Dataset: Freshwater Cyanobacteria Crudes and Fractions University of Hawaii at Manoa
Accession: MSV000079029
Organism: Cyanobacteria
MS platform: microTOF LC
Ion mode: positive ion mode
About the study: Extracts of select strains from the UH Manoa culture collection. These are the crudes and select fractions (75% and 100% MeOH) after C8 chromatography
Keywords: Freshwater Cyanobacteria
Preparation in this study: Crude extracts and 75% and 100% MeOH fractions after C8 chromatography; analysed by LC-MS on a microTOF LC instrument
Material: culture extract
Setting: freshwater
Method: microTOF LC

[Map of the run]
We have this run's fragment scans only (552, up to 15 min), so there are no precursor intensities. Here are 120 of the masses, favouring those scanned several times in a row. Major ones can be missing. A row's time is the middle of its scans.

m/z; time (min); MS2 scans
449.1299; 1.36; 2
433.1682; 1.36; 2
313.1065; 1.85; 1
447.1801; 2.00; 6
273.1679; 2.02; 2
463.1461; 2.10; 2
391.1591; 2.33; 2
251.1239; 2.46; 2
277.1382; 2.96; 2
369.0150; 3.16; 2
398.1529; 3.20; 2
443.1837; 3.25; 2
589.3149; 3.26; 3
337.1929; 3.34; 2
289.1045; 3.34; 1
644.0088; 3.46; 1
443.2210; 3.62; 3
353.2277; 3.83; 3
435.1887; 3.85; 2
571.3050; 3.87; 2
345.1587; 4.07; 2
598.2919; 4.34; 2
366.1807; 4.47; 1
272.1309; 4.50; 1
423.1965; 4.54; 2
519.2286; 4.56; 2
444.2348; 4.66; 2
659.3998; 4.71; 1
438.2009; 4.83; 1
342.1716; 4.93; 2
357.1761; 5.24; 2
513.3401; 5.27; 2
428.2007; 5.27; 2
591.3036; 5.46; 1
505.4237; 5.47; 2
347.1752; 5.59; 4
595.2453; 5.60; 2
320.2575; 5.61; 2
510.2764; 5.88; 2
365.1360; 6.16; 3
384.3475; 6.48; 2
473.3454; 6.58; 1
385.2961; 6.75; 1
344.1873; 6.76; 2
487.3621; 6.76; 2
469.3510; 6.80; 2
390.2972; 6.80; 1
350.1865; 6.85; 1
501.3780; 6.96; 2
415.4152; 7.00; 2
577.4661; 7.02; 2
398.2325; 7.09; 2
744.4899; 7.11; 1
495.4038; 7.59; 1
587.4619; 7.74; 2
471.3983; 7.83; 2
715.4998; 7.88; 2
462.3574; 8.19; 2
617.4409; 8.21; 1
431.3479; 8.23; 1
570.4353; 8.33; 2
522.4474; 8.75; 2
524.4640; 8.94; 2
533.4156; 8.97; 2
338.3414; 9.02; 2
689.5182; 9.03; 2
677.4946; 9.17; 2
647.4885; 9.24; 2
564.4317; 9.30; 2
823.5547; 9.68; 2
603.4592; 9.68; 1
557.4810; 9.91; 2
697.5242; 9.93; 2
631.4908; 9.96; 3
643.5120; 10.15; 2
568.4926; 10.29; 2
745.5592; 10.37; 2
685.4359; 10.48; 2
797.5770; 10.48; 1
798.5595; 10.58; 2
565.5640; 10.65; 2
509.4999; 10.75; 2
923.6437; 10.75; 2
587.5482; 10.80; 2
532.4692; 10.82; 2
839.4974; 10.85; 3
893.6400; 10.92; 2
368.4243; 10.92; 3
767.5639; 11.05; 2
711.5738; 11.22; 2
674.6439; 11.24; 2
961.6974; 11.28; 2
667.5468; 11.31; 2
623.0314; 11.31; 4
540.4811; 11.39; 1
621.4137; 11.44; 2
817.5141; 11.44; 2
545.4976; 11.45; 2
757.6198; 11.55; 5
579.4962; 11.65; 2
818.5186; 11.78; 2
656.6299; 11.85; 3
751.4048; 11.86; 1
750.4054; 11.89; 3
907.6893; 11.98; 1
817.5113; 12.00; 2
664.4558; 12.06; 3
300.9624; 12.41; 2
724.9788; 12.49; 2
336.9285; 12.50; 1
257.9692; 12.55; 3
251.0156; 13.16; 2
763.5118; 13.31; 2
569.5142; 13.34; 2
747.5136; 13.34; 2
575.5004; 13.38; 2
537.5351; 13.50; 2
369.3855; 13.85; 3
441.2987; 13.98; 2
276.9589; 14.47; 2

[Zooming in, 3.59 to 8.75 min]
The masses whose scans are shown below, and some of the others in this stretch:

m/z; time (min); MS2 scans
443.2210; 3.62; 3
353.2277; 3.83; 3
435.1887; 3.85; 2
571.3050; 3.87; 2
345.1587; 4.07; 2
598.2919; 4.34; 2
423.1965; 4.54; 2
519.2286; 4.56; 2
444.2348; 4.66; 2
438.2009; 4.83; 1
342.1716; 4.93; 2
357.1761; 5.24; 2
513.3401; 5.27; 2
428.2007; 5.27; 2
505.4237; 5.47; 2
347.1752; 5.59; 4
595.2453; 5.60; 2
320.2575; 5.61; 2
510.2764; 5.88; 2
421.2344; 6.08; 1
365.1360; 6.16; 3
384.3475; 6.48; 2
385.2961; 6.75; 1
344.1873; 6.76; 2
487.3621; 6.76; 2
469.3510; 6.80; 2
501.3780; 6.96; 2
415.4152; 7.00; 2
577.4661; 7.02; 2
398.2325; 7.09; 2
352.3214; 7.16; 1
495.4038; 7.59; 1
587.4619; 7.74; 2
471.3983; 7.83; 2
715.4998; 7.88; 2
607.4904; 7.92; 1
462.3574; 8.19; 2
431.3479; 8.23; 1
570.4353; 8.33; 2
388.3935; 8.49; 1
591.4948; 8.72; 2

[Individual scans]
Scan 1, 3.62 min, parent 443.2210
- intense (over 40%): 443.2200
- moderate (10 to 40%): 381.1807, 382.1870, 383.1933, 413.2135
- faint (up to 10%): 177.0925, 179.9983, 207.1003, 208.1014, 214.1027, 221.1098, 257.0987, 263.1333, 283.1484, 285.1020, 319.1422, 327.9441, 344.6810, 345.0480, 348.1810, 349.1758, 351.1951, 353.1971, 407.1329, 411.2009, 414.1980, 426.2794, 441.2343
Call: The ion is C16H32N6NaO7+. A better scan would help confirm this.

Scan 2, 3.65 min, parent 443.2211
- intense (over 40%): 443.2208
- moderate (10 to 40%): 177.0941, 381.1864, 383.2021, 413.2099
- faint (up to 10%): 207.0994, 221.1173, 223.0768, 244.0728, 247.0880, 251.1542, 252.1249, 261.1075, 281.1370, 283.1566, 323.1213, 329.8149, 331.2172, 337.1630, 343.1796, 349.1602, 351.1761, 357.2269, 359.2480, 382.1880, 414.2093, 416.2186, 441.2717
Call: The ion is C16H32N6NaO7+.

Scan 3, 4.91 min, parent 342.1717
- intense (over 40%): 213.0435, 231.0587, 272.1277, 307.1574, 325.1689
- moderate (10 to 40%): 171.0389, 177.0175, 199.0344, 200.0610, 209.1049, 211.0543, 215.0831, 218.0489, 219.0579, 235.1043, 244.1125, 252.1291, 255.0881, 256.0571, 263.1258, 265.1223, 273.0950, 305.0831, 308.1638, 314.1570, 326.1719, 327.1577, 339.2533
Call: Ion formula probably C20H24NO4+.

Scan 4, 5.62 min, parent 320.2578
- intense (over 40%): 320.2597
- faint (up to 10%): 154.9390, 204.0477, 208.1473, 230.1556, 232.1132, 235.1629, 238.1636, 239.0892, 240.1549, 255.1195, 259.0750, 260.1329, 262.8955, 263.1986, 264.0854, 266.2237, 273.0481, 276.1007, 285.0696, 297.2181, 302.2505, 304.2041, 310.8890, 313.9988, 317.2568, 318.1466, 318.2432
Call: Ion formula probably C20H34NO2+.

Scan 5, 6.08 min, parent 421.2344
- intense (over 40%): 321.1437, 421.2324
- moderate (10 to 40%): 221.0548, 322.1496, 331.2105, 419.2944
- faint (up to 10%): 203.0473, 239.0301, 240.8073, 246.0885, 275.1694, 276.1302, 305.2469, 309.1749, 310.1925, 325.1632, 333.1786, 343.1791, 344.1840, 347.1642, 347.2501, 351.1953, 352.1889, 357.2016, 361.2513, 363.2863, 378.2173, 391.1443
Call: Tentatively Tri(butoxyethyl)phosphate, CCCCOCCOP(=O)(OCCOCCCC)OCCOCCCC (C18H39O7P, [M+Na]+).
Chance of each structure for C18H39O7P [M+Na]+:
- 0.61 Tri(butoxyethyl)phosphate, CCCCOCCOP(=O)(OCCOCCCC)OCCOCCCC
- 0.39 not listed
Peak formulas, by exact mass:
- 421.2324 = C18H39NaO7P+ (precursor)
- 321.1437 = C12H27NaO6P+
- 239.0301 = C5H13NaO7P+
- 221.0548 = C6H15NaO5P+

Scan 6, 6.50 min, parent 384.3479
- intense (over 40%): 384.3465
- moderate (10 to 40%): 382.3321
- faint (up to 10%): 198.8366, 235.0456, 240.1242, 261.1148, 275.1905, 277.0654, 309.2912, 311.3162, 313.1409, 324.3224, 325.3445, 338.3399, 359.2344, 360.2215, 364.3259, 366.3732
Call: Ion formula probably C23H46NO3+.

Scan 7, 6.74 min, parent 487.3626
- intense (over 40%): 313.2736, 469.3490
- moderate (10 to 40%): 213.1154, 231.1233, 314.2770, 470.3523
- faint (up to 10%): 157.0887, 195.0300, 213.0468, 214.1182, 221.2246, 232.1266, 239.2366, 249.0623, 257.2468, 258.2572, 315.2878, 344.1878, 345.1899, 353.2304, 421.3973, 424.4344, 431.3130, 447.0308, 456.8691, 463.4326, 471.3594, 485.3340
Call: Ion formula probably C27H51O7+.
Peak formulas, by exact mass:
- 313.2736 = C19H37O3+
- 257.2468 = C16H33O2+
- 231.1233 = C11H19O5+

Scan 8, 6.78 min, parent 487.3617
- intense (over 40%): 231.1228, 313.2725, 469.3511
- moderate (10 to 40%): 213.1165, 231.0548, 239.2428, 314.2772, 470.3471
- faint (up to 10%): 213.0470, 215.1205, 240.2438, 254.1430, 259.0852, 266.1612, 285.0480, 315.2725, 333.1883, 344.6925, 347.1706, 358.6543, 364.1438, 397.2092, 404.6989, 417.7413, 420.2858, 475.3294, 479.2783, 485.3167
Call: The ion is C27H51O7+. A better scan would help confirm this.

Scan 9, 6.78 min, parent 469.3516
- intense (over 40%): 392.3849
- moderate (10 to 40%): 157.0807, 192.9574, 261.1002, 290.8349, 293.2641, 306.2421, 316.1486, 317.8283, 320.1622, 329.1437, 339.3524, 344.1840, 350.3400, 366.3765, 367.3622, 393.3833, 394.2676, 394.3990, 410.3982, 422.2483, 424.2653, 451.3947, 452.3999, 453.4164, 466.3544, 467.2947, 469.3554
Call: The ion is C27H49O6+. This ion alone may not settle the call. Much of the strong signal is not assigned to this ion.

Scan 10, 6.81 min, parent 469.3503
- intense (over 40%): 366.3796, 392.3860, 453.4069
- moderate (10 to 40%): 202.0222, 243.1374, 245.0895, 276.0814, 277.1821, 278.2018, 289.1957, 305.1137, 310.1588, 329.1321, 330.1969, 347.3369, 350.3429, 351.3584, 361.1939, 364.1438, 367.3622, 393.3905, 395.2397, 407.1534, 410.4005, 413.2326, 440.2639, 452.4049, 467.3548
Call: The ion is C27H49O6+. This ion alone may not settle the call. Much of the strong signal is not assigned to this ion.

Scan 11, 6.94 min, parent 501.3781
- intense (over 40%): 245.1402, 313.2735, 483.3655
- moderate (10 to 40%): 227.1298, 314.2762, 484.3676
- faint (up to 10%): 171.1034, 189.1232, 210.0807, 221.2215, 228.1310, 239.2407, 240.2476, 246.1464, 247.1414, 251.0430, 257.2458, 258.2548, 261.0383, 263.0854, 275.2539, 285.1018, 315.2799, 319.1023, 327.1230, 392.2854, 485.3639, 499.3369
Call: Ion formula probably C28H53O7+.

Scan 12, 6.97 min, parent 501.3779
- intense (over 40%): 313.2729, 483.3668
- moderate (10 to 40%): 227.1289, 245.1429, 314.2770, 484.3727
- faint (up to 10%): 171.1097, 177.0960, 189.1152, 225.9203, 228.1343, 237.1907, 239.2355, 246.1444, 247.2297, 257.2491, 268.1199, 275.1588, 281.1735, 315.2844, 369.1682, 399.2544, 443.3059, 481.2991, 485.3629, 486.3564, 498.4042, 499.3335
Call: Ion formula probably C28H53O7+.
Peak formulas, by exact mass:
- 483.3668 = C28H51O6+ (loss of H2O)
- 313.2729 = C19H37O3+

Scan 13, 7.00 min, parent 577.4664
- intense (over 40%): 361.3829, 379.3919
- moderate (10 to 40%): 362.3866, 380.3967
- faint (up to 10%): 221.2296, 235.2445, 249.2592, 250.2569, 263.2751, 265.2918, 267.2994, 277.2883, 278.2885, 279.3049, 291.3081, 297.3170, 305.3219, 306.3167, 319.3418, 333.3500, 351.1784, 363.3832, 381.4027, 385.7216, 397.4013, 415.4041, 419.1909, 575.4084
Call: Ion formula probably C32H65O8+.

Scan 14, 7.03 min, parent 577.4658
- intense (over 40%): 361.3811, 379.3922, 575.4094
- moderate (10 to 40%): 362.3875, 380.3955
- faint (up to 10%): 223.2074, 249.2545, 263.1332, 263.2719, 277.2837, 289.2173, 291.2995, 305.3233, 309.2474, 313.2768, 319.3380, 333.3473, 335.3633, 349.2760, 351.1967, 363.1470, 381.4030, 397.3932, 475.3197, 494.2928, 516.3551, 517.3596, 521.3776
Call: Ion formula probably C32H65O8+.

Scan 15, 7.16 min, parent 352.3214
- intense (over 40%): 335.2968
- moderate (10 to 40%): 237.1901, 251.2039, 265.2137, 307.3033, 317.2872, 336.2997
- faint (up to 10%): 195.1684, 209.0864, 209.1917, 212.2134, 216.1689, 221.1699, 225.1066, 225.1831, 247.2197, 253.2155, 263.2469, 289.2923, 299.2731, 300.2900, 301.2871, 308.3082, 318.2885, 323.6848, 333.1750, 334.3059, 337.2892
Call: The ion is C22H42NO2+. A better scan would help confirm this.

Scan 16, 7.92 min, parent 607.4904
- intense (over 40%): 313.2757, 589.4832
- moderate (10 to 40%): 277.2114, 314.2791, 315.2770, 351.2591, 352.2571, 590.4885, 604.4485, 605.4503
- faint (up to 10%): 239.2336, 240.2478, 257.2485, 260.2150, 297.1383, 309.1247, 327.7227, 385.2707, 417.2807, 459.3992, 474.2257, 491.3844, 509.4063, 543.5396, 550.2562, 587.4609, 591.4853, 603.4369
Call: Ion formula probably C37H67O6+.

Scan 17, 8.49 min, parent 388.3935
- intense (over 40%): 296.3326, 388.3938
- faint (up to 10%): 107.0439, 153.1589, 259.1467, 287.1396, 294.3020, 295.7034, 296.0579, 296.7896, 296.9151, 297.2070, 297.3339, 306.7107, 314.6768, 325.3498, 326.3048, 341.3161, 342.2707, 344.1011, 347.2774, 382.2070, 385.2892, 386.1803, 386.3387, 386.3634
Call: [M]+ of C27H50N; a weak lead is N-Benzyldimethylstearyl ammonium, CCCCCCCCCCCCCCCCCC[N+](C)(C)Cc1ccccc1 or something close to it.

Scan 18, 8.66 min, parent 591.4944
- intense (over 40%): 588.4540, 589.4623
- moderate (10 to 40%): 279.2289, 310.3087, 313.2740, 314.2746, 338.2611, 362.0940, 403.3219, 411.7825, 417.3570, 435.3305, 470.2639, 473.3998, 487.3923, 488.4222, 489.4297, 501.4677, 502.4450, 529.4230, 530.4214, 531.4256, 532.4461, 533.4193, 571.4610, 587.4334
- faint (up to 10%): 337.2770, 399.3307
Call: Ion formula probably C37H67O5+. This ion alone may not settle the call. Much of the strong signal is not assigned to this ion.

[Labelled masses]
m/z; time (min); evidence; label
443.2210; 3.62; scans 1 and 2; probably C16H32N6NaO7+
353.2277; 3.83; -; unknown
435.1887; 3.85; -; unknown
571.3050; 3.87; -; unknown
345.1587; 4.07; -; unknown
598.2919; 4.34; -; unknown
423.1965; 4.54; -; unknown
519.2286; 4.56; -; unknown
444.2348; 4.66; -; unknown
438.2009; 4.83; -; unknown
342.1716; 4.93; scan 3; tentatively C20H24NO4+
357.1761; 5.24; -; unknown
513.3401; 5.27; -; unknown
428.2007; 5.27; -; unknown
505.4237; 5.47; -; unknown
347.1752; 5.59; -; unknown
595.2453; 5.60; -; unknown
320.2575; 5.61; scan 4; tentatively C20H34NO2+
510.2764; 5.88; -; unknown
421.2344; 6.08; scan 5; tentatively Tri(butoxyethyl)phosphate, C18H39O7P [M+Na]+, usually a lab contaminant
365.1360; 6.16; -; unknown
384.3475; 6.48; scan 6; tentatively C23H46NO3+
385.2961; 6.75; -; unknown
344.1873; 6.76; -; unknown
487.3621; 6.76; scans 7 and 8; tentatively C27H51O7+
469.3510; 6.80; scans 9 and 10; probably C27H49O6+ (the spectrum may be mixed)
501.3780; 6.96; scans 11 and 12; tentatively C28H53O7+
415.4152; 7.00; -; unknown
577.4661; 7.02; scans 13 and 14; tentatively C32H65O8+
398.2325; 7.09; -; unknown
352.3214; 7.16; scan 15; probably C22H42NO2+
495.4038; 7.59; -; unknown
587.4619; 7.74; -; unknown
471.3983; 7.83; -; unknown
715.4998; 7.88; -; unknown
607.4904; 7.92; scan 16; tentatively C37H67O6+
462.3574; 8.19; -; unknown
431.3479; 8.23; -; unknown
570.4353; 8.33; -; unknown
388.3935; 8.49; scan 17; tentatively N-Benzyldimethylstearyl ammonium or an isomer, C27H50N [M]+, usually a lab contaminant
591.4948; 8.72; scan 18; tentatively C37H67O5+ (the spectrum may be mixed)